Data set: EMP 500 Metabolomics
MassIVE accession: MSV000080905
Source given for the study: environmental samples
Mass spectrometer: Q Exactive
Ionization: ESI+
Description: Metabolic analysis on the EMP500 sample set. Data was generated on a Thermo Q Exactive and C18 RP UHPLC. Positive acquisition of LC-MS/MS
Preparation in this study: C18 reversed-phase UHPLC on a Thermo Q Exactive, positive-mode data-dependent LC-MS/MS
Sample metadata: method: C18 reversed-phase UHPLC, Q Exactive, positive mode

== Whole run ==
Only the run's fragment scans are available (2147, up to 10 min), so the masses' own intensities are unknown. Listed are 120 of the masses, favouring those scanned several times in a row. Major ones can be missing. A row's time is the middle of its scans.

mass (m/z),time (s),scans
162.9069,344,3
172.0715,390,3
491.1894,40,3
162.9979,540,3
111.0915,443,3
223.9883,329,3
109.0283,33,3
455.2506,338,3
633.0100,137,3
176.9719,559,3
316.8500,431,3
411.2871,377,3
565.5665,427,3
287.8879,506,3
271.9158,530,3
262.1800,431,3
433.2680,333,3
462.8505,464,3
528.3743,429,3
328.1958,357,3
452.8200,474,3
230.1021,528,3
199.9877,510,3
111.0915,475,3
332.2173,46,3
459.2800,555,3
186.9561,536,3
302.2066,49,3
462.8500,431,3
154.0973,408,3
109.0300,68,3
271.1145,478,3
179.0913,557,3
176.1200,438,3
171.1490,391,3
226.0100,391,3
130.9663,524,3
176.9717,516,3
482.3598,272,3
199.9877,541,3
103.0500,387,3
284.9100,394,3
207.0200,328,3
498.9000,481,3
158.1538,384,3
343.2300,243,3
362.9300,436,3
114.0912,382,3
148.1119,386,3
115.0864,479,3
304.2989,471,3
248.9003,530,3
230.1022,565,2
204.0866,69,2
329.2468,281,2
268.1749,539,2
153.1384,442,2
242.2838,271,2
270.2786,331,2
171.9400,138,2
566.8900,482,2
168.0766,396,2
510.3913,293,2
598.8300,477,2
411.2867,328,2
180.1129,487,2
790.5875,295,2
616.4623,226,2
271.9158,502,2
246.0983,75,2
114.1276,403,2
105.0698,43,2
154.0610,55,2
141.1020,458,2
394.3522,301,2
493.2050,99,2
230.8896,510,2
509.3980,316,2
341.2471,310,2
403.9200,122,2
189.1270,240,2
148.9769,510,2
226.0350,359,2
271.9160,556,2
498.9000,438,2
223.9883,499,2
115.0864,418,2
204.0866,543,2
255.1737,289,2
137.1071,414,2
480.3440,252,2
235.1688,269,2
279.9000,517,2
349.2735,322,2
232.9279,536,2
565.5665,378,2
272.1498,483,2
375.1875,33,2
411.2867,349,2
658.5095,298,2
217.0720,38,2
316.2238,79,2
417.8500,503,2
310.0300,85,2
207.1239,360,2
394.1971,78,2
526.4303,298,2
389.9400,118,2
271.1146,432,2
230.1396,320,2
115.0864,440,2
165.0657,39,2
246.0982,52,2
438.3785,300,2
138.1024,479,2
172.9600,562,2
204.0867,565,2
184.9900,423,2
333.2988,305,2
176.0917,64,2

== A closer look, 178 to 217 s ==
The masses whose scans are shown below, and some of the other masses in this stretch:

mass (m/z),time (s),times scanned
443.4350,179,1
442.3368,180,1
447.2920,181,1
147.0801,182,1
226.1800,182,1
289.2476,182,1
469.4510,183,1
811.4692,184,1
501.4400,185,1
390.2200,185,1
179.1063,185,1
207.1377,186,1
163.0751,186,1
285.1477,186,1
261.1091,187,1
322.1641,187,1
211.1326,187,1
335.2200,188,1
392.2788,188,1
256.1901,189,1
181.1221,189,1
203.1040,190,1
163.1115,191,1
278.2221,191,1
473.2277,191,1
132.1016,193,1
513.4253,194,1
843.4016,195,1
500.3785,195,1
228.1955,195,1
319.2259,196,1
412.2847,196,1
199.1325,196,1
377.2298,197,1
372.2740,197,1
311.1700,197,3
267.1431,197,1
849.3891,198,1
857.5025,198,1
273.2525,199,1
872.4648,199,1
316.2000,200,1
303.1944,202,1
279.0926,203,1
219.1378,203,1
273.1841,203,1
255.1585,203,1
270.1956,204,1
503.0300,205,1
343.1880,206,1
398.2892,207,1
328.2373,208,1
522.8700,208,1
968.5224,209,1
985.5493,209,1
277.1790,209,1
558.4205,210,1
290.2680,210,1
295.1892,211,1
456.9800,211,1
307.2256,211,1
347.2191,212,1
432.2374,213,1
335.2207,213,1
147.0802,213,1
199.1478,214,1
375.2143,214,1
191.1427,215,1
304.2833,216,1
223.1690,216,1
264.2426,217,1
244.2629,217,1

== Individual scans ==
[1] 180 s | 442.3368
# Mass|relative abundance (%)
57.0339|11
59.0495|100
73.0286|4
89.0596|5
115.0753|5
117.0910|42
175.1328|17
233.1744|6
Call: Likely PPG (7), CC(O)COC(C)COC(C)COC(C)COC(C)COC(C)COC(C)CO (C21H44O8, [M+NH4]+). Class: Organooxygen compounds.
Annotated peaks:
- 57.0339 = C3H5O+
- 59.0495 = C3H7O+
- 73.0286 = C3H5O2+
- 89.0596 = C4H9O2+
- 115.0753 = C6H11O2+
- 117.0910 = C6H13O2+
- 175.1328 = C9H19O3+
- 233.1744 = C12H25O4+
Candidates for C21H44O8 [M+NH4]+, with the chance of each:
- PPG (7), CC(O)COC(C)COC(C)COC(C)COC(C)COC(C)COC(C)CO (0.86)
- CC(O)COCC(C)OCC(C)OCC(C)OCC(C)OCC(C)OCC(C)O (0.03)
- none of these (0.11)

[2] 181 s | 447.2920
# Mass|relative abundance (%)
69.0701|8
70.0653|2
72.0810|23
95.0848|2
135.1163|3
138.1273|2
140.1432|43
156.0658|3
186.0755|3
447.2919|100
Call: Elutes with scan 1, and together they fit one molecule, C21H44O8, as [M+NH4]+ there and [M+Na]+ here. That would make the ion C21H44NaO8+.

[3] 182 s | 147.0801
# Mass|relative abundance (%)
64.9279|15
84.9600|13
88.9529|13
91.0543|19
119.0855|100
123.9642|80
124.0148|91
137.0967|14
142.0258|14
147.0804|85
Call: Composition C10H11O+; not identified further.

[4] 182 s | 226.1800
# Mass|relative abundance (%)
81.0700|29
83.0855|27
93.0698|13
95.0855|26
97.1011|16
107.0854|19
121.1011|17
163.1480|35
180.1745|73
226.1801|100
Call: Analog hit: FA 13:1;O2 | [M+H-H2O]+ | delta -0.9840 | +HN -O. That gives C13H24NO2+. Suggests O replaced by NH (such as acid to amide). The scaffold is a hypothesis.
Annotated peaks:
- 81.0700 = C6H9+
- 83.0855 = C6H11+
- 93.0698 = C7H9+
- 95.0855 = C7H11+
- 97.1011 = C7H13+
- 107.0854 = C8H11+
- 121.1011 = C9H13+
- 163.1480 = C12H19+
- 180.1745 = C12H22N+
- 226.1801 = C13H24NO2+ precursor

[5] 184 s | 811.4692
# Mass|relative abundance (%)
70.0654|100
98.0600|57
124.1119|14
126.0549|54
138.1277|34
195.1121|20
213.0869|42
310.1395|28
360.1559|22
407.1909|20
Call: Tentative composition C41H63N8O9+.
Annotated peaks:
- 70.0654 = C4H8N+
- 98.0600 = C5H8NO+
- 124.1119 = C8H14N+
- 126.0549 = C6H8NO2+
- 138.1277 = C9H16N+
- 195.1121 = C10H15N2O2+
- 213.0869 = C9H13N2O4+
- 310.1395 = C14H20N3O5+

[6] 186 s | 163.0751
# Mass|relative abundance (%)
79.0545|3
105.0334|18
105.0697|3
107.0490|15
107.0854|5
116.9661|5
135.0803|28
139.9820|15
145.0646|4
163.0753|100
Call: Composition C10H11O2+; not identified further.
Annotated peaks:
- 79.0545 = C6H7+
- 105.0334 = C7H5O+
- 105.0697 = C8H9+
- 107.0490 = C7H7O+
- 107.0854 = C8H11+
- 135.0803 = C9H11O+
- 145.0646 = C10H9O+
- 163.0753 = C10H11O2+ precursor

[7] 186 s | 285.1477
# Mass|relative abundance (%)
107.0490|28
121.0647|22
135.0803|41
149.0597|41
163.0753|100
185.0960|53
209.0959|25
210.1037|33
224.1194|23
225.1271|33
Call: Composition C18H21O3+; not identified further.
Annotated peaks:
- 107.0490 = C7H7O+
- 121.0647 = C8H9O+
- 135.0803 = C9H11O+
- 149.0597 = C9H9O2+
- 163.0753 = C10H11O2+
- 185.0960 = C13H13O+
- 209.0959 = C15H13O+
- 210.1037 = C15H14O+•
- 224.1194 = C16H16O+•
- 225.1271 = C16H17O+

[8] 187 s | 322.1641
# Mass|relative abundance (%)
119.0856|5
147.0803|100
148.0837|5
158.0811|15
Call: Tentative composition C17H24NO5+.
Annotated peaks:
- 119.0856 = C9H11+
- 147.0803 = C10H11O+
- 158.0811 = C7H12NO3+

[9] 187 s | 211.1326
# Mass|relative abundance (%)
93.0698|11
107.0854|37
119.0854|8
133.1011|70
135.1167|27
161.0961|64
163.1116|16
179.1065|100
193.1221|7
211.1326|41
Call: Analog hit: Loliolide | CC1(C)CC(O)CC2(C)OC(=O)C=C12 | [M+H]+ | delta +14.0157 | +CH2. That gives C12H18O3 ([M+H]+). Most simply one more CH2 (methylated form or homolog), position undetermined. The scaffold is a hypothesis.
Annotated peaks:
- 93.0698 = C7H9+
- 107.0854 = C8H11+
- 119.0854 = C9H11+
- 133.1011 = C10H13+
- 135.1167 = C10H15+
- 161.0961 = C11H13O+
- 179.1065 = C11H15O2+
- 193.1221 = C12H17O2+
- 211.1326 = C12H19O3+ precursor

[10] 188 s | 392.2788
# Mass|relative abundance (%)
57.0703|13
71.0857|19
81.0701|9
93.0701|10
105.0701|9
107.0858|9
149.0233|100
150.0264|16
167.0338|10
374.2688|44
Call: Composition C23H38NO4+; not identified further.
Annotated peaks:
- 57.0703 = C4H9+
- 71.0857 = C5H11+
- 81.0701 = C6H9+
- 93.0701 = C7H9+
- 105.0701 = C8H9+
- 107.0858 = C8H11+
- 149.0233 = C8H5O3+
- 167.0338 = C8H7O4+
- 374.2688 = C23H36NO3+

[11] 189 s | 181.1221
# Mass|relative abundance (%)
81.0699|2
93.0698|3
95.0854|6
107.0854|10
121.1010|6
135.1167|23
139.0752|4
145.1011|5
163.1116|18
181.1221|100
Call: Neutral formula C11H16O2 ([M+H]+); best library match Dihydroactinidiolide, SMILES CC1(C)CCCC2(C)OC(=O)C=C12. Compound class: Benzofurans.
Annotated peaks:
- 81.0699 = C6H9+
- 93.0698 = C7H9+
- 95.0854 = C7H11+
- 107.0854 = C8H11+
- 121.1010 = C9H13+
- 135.1167 = C10H15+
- 139.0752 = C8H11O2+
- 145.1011 = C11H13+
- 163.1116 = C11H15O+
- 181.1221 = C11H17O2+ precursor

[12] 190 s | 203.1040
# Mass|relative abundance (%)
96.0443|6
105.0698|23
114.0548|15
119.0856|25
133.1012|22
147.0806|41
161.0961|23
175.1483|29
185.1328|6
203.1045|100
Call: Appears at about the same time as scan 11, and the two masses fit one molecule, C11H16O2, as [M+H]+ there and [M+Na]+ here. So this ion is probably C11H16NaO2+.
Annotated peaks:
- 105.0698 = C8H9+
- 119.0856 = C9H11+
- 133.1012 = C10H13+
- 147.0806 = C10H11O+
- 161.0961 = C11H13O+
- 203.1045 = C11H16NaO2+ precursor

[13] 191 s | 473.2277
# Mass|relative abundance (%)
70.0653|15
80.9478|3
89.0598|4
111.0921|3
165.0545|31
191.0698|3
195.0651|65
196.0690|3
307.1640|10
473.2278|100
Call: Composition C25H33N2O7+; not identified further.
Annotated peaks:
- 70.0653 = C4H8N+
- 111.0921 = C6H11N2+
- 165.0545 = C9H9O3+
- 191.0698 = C11H11O3+
- 195.0651 = C10H11O4+
- 307.1640 = C16H23N2O4+
- 473.2278 = C25H33N2O7+ precursor

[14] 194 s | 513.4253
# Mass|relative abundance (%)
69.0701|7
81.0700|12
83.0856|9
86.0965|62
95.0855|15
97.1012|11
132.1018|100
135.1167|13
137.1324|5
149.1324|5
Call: Composition C29H57N2O5+; not identified further. Class: Carboxylic acids and derivatives.
Annotated peaks:
- 69.0701 = C5H9+
- 81.0700 = C6H9+
- 83.0856 = C6H11+
- 86.0965 = C5H12N+
- 95.0855 = C7H11+
- 97.1012 = C7H13+
- 132.1018 = C6H14NO2+
- 135.1167 = C10H15+
- 137.1324 = C10H17+
- 149.1324 = C11H17+

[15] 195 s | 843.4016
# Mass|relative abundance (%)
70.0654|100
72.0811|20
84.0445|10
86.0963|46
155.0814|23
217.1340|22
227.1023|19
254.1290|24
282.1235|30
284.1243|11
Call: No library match. No confident formula. By mass alone: 155.0814 C7H11N2O2+, 86.0963 C5H12N+, 84.0445 C4H6NO+, 72.0811 C4H10N+, 70.0654 C4H8N+.

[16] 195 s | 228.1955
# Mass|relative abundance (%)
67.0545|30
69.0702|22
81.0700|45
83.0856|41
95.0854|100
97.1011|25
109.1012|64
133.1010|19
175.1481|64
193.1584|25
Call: Composition C13H26NO2+; not identified further. Class: Fatty Acyls.
Annotated peaks:
- 67.0545 = C5H7+
- 69.0702 = C5H9+
- 81.0700 = C6H9+
- 83.0856 = C6H11+
- 95.0854 = C7H11+
- 97.1011 = C7H13+
- 109.1012 = C8H13+
- 133.1010 = C10H13+
- 175.1481 = C13H19+
- 193.1584 = C13H21O+

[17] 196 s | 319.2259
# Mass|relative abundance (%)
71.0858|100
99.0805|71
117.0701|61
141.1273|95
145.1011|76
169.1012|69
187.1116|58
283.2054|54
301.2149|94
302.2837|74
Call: Composition C20H31O3+; not identified further.
Annotated peaks:
- 71.0858 = C5H11+
- 99.0805 = C6H11O+
- 117.0701 = C9H9+
- 141.1273 = C9H17O+
- 145.1011 = C11H13+
- 169.1012 = C13H13+
- 187.1116 = C13H15O+
- 283.2054 = C20H27O+
- 301.2149 = C20H29O2+

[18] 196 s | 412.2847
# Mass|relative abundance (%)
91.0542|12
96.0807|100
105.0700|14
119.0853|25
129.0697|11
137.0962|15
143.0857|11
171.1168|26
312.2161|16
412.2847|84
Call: Composition C26H38NO3+; not identified further.
Annotated peaks:
- 91.0542 = C7H7+
- 96.0807 = C6H10N+
- 105.0700 = C8H9+
- 119.0853 = C9H11+
- 129.0697 = C10H9+
- 137.0962 = C9H13O+
- 143.0857 = C11H11+
- 171.1168 = C13H15+
- 412.2847 = C26H38NO3+ precursor

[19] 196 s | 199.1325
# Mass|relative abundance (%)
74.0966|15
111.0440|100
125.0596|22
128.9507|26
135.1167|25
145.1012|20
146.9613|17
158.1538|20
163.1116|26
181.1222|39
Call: Composition C11H19O3+; not identified further.
Annotated peaks:
- 111.0440 = C6H7O2+
- 125.0596 = C7H9O2+
- 135.1167 = C10H15+
- 145.1012 = C11H13+
- 163.1116 = C11H15O+
- 181.1222 = C11H17O2+

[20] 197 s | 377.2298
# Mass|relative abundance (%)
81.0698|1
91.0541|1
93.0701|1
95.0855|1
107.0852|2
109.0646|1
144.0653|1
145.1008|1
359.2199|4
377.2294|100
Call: Ion C20H34NaO5+, likely [M+Na]+ of C20H34O5; structure open. Class: Prenol lipids.
Annotated peaks:
- 81.0698 = C6H9+
- 91.0541 = C7H7+
- 93.0701 = C7H9+
- 95.0855 = C7H11+
- 107.0852 = C8H11+
- 109.0646 = C7H9O+
- 145.1008 = C11H13+
- 359.2199 = C20H32NaO4+
- 377.2294 = C20H34NaO5+ precursor

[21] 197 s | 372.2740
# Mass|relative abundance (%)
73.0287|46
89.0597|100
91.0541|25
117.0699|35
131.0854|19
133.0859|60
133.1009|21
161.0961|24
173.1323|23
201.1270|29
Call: Appears at about the same time as scan 20, and the two masses fit one molecule, C20H34O5, as [M+Na]+ there and [M+NH4]+ here. The ion is then C20H38NO5+.
Annotated peaks:
- 73.0287 = C3H5O2+
- 91.0541 = C7H7+
- 117.0699 = C9H9+
- 131.0854 = C10H11+
- 133.1009 = C10H13+
- 161.0961 = C11H13O+
- 173.1323 = C13H17+
- 201.1270 = C14H17O+

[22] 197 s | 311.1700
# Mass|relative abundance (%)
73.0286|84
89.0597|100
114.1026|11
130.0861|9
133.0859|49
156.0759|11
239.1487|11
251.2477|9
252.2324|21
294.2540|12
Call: Ion C13H27O8+, likely [M+H]+ of C13H26O8; structure open. Class: Carboxylic acids and derivatives.
Annotated peaks:
- 73.0286 = C3H5O2+
- 89.0597 = C4H9O2+
- 133.0859 = C6H13O3+
- 239.1487 = C10H23O6+
Candidates for C13H26O8 [M+H]+, with the chance of each:
- O=COCCOCCOCCOCCOCCOCCO (0.56)
- O=C(O)CCOCCOCCOCCOCCOCCO (0.03)
- none of these (0.41)

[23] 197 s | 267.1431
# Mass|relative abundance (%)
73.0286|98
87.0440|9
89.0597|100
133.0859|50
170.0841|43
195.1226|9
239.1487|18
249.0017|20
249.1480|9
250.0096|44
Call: Ion C11H23O7+, likely [M+H]+ of C11H22O7; structure open. Class: Carboxylic acids and derivatives.
Annotated peaks:
- 73.0286 = C3H5O2+
- 87.0440 = C4H7O2+
- 89.0597 = C4H9O2+
- 133.0859 = C6H13O3+
- 195.1226 = C8H19O5+
- 239.1487 = C10H23O6+
Candidates for C11H22O7 [M+H]+, with the chance of each:
- O=COCCOCCOCCOCCOCCO (in silico) (0.22)
- none of these (0.78)

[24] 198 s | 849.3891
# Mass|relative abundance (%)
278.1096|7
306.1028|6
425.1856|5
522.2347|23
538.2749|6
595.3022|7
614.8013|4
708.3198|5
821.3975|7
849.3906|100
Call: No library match. No confident formula. Precursor loses CO to 821.3975.

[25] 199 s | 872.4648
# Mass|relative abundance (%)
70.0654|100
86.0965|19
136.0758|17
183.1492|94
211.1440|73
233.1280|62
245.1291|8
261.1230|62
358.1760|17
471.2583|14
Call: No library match. No confident formula. By mass alone: 136.0758 C8H10NO+, 86.0965 C5H12N+, 70.0654 C4H8N+.

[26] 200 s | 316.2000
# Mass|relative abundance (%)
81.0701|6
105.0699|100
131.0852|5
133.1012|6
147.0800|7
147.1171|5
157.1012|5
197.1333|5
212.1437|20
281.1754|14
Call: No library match. No confident formula. By mass alone: 147.1171 C11H15+, 133.1012 C10H13+, 131.0852 C10H11+, 105.0699 C8H9+, 81.0701 C6H9+.

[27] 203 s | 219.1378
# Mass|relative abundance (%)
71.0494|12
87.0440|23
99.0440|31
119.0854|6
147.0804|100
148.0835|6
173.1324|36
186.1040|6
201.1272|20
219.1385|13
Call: Composition C14H19O2+; not identified further.
Annotated peaks:
- 71.0494 = C4H7O+
- 87.0440 = C4H7O2+
- 99.0440 = C5H7O2+
- 119.0854 = C9H11+
- 147.0804 = C10H11O+
- 173.1324 = C13H17+
- 201.1272 = C14H17O+
- 219.1385 = C14H19O2+ precursor

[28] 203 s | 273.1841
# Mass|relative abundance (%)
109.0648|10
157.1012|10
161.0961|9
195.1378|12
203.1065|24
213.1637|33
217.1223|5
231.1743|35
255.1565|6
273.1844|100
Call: Composition C18H25O2+; not identified further.
Annotated peaks:
- 109.0648 = C7H9O+
- 157.1012 = C12H13+
- 161.0961 = C11H13O+
- 195.1378 = C12H19O2+
- 203.1065 = C13H15O2+
- 213.1637 = C16H21+
- 217.1223 = C14H17O2+
- 231.1743 = C16H23O+
- 273.1844 = C18H25O2+ precursor

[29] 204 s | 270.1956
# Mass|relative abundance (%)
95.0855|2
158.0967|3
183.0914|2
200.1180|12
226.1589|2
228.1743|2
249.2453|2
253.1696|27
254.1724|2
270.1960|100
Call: Ion C17H24N3+, likely [M+H]+ of C17H23N3; structure open.
Annotated peaks:
- 95.0855 = C7H11+
- 158.0967 = C11H12N+
- 183.0914 = C12H11N2+
- 200.1180 = C12H14N3+
- 226.1589 = C16H20N+
- 228.1743 = C16H22N+
- 253.1696 = C17H21N2+
- 270.1960 = C17H24N3+ precursor

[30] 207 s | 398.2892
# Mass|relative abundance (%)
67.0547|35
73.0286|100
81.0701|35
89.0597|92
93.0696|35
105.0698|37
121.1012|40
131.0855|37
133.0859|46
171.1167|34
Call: Composition C22H40NO5+; not identified further.
Annotated peaks:
- 67.0547 = C5H7+
- 73.0286 = C3H5O2+
- 81.0701 = C6H9+
- 93.0696 = C7H9+
- 105.0698 = C8H9+
- 121.1012 = C9H13+
- 131.0855 = C10H11+
- 171.1167 = C13H15+

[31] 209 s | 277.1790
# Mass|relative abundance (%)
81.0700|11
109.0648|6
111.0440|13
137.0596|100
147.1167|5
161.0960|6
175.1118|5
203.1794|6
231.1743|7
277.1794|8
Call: Composition C17H25O3+; not identified further.
Annotated peaks:
- 81.0700 = C6H9+
- 109.0648 = C7H9O+
- 111.0440 = C6H7O2+
- 137.0596 = C8H9O2+
- 147.1167 = C11H15+
- 161.0960 = C11H13O+
- 175.1118 = C12H15O+
- 203.1794 = C15H23+
- 231.1743 = C16H23O+
- 277.1794 = C17H25O3+ precursor

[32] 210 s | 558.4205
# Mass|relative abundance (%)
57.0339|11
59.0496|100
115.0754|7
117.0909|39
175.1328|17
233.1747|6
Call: Best structure, with high confidence: PPG (9), CC(O)COC(C)COC(C)COC(C)COC(C)COC(C)COC(C)COC(C)COC(C)CO (C27H56O10, [M+NH4]+). Class: Organooxygen compounds.
Annotated peaks:
- 57.0339 = C3H5O+
- 59.0496 = C3H7O+
- 115.0754 = C6H11O2+
- 117.0909 = C6H13O2+
- 175.1328 = C9H19O3+
- 233.1747 = C12H25O4+
Candidates for C27H56O10 [M+NH4]+, with the chance of each:
- PPG (9), CC(O)COC(C)COC(C)COC(C)COC(C)COC(C)COC(C)COC(C)COC(C)CO (0.97)
- none of these (0.03)

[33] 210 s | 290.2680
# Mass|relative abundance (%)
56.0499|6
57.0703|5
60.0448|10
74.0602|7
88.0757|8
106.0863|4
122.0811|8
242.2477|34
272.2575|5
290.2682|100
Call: Composition C16H36NO3+; not identified further. Class: Organonitrogen compounds.
Annotated peaks:
- 56.0499 = C3H6N+
- 57.0703 = C4H9+
- 60.0448 = C2H6NO+
- 74.0602 = C3H8NO+
- 88.0757 = C4H10NO+
- 106.0863 = C4H12NO2+
- 122.0811 = C4H12NO3+
- 242.2477 = C15H32NO+
- 272.2575 = C16H34NO2+
- 290.2682 = C16H36NO3+ precursor

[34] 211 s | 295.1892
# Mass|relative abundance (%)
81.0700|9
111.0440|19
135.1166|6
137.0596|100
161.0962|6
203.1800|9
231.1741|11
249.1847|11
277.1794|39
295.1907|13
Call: Ion C17H27O4+, likely [M+H]+ of C17H26O4; structure open.
Annotated peaks:
- 81.0700 = C6H9+
- 111.0440 = C6H7O2+
- 135.1166 = C10H15+
- 137.0596 = C8H9O2+
- 161.0962 = C11H13O+
- 203.1800 = C15H23+
- 231.1741 = C16H23O+
- 249.1847 = C16H25O2+
- 277.1794 = C17H25O3+
- 295.1907 = C17H27O4+ precursor

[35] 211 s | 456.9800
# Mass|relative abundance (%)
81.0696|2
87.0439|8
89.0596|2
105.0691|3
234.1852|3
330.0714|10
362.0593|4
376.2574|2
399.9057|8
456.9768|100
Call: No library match. No confident formula. By mass alone: 105.0691 C8H9+, 89.0596 C4H9O2+, 87.0439 C4H7O2+, 81.0696 C6H9+.

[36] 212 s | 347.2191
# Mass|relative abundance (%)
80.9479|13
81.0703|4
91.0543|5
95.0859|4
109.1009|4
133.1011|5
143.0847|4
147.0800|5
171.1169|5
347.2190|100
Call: Ion C19H32NaO4+, likely [M+Na]+ of C19H32O4; structure open. This scan alone may not settle the call.
Annotated peaks:
- 81.0703 = C6H9+
- 91.0543 = C7H7+
- 95.0859 = C7H11+
- 109.1009 = C8H13+
- 133.1011 = C10H13+
- 143.0847 = C11H11+
- 147.0800 = C10H11O+
- 171.1169 = C13H15+
- 347.2190 = C19H32NaO4+ precursor

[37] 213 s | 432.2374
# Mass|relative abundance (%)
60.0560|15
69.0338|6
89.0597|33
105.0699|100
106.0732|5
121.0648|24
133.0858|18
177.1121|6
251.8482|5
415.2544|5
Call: Ion C24H34NO6+, likely [M+NH4]+ of C24H30O6; structure open.
Annotated peaks:
- 69.0338 = C4H5O+
- 105.0699 = C8H9+
- 121.0648 = C8H9O+
Candidates for C24H30O6 [M+NH4]+, with the chance of each:
- Cc1ccc(C2OC3COC(c4ccc(C(C)C)cc4)OC3C(C(O)CO)O2)cc1 (in silico) (0.11)
- none of these (0.89)

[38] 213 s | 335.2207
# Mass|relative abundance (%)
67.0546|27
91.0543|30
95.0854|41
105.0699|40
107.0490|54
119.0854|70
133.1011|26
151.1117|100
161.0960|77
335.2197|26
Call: Composition C20H31O4+; not identified further.
Annotated peaks:
- 67.0546 = C5H7+
- 91.0543 = C7H7+
- 95.0854 = C7H11+
- 105.0699 = C8H9+
- 107.0490 = C7H7O+
- 119.0854 = C9H11+
- 133.1011 = C10H13+
- 151.1117 = C10H15O+
- 161.0960 = C11H13O+
- 335.2197 = C20H31O4+ precursor

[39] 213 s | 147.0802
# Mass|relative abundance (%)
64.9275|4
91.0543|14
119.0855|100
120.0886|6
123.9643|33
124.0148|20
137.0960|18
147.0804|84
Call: Composition C10H11O+; not identified further.
Annotated peaks:
- 91.0543 = C7H7+
- 119.0855 = C9H11+
- 147.0804 = C10H11O+ precursor
Candidates for C10H12O2 [M+H-H2O]+, with the chance of each:
- 4-Isopropylbenzoic acid, CC(C)c1ccc(C(=O)O)cc1 (0.05)
- Thymoquinone, CC1=CC(=O)C(C(C)C)=CC1=O (0.03)
- 2,4,6-trimethylbenzoic acid, Cc1cc(C)c(C(=O)O)c(C)c1 (0.03)
- none of these (0.89)

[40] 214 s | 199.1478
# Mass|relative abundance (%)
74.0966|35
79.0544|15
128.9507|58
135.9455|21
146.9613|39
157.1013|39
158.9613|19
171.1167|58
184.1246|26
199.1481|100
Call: Composition C15H19+; not identified further.

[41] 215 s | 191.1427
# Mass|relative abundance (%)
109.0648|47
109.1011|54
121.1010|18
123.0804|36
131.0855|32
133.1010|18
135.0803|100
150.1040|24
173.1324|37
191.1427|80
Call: Composition C13H19O+; not identified further.
Annotated peaks:
- 109.0648 = C7H9O+
- 109.1011 = C8H13+
- 121.1010 = C9H13+
- 123.0804 = C8H11O+
- 131.0855 = C10H11+
- 133.1010 = C10H13+
- 135.0803 = C9H11O+
- 150.1040 = C10H14O+•
- 173.1324 = C13H17+
- 191.1427 = C13H19O+ precursor

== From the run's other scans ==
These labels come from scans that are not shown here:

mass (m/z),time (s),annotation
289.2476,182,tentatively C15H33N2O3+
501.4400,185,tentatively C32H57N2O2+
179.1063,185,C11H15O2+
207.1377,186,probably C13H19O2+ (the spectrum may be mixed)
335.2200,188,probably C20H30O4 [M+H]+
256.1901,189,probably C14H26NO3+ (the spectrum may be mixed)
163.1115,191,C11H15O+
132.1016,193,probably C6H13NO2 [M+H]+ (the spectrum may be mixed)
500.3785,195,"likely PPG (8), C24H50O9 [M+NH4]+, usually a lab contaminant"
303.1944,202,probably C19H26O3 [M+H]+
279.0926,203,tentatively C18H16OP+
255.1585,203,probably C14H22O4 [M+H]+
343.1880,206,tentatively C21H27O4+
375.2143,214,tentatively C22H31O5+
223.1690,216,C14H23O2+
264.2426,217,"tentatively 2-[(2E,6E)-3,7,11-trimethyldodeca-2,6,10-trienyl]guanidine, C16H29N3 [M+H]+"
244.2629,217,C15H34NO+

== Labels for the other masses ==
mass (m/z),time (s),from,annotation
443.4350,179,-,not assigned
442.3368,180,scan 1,"likely PPG (7), C21H44O8 [M+NH4]+, usually a lab contaminant"
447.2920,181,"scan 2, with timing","probably [M+Na]+ of the molecule that gives 442.3368 (likely PPG (7)), usually a lab contaminant"
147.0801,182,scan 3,probably C10H11O+
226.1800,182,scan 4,C13H24NO2+
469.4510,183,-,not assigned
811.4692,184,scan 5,tentatively C41H63N8O9+
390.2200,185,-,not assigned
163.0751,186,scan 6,C10H11O2+
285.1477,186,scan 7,C18H21O3+
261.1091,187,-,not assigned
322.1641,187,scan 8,tentatively C17H24NO5+
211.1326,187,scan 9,probably C12H18O3 [M+H]+
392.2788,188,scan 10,C23H38NO4+
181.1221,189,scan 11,"putatively Dihydroactinidiolide, C11H16O2 [M+H]+"
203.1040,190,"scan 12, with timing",probably [M+Na]+ of the molecule that gives 181.1221 (putatively Dihydroactinidiolide)
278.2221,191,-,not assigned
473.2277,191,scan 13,C25H33N2O7+
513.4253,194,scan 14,C29H57N2O5+
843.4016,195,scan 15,not assigned
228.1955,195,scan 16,C13H26NO2+
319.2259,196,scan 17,C20H31O3+
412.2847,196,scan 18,C26H38NO3+
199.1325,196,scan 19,C11H19O3+
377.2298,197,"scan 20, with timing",probably [M+Na]+ of the molecule that gives 372.2740 (C20H34O5)
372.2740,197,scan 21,probably C20H34O5 [M+NH4]+
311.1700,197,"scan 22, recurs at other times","probably C13H26O8 [M+H]+ (perhaps background, or a peak's tail)"
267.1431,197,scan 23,probably C11H22O7 [M+H]+
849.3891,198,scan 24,not assigned
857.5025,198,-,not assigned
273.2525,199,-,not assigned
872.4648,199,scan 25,not assigned
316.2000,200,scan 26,not assigned
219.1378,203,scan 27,C14H19O2+
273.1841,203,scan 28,C18H25O2+
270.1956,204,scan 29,probably C17H23N3 [M+H]+
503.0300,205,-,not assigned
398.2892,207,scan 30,C22H40NO5+
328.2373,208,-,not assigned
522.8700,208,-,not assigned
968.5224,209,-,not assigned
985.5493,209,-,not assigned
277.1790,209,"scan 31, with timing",probably [M+H-H2O]+ of the molecule that gives 295.1892 (C17H26O4)
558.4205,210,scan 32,"PPG (9), C27H56O10 [M+NH4]+, usually a lab contaminant"
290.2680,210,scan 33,C16H36NO3+
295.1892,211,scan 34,probably C17H26O4 [M+H]+
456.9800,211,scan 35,not assigned
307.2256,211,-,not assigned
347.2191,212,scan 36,probably C19H32O4 [M+Na]+
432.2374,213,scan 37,probably C24H30O6 [M+NH4]+
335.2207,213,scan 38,C20H31O4+
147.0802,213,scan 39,C10H11O+
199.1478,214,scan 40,probably C15H19+
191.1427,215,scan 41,C13H19O+
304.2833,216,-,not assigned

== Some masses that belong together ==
- At 180 s, 2 masses probably come from one molecule, likely PPG (7) (C21H44O8), usually a lab contaminant: 442.3368 [M+NH4]+ and 447.2920 [M+Na]+.
- At 189 s, 2 masses probably come from one molecule, putatively Dihydroactinidiolide (C11H16O2): 181.1221 [M+H]+ and 203.1040 [M+Na]+.
- At 197 s, 2 masses probably come from one molecule, C20H34O5: 372.2740 [M+NH4]+ and 377.2298 [M+Na]+.
- At 211 s, 2 masses probably come from one molecule, C17H26O4: 295.1892 [M+H]+ and 277.1790 [M+H-H2O]+.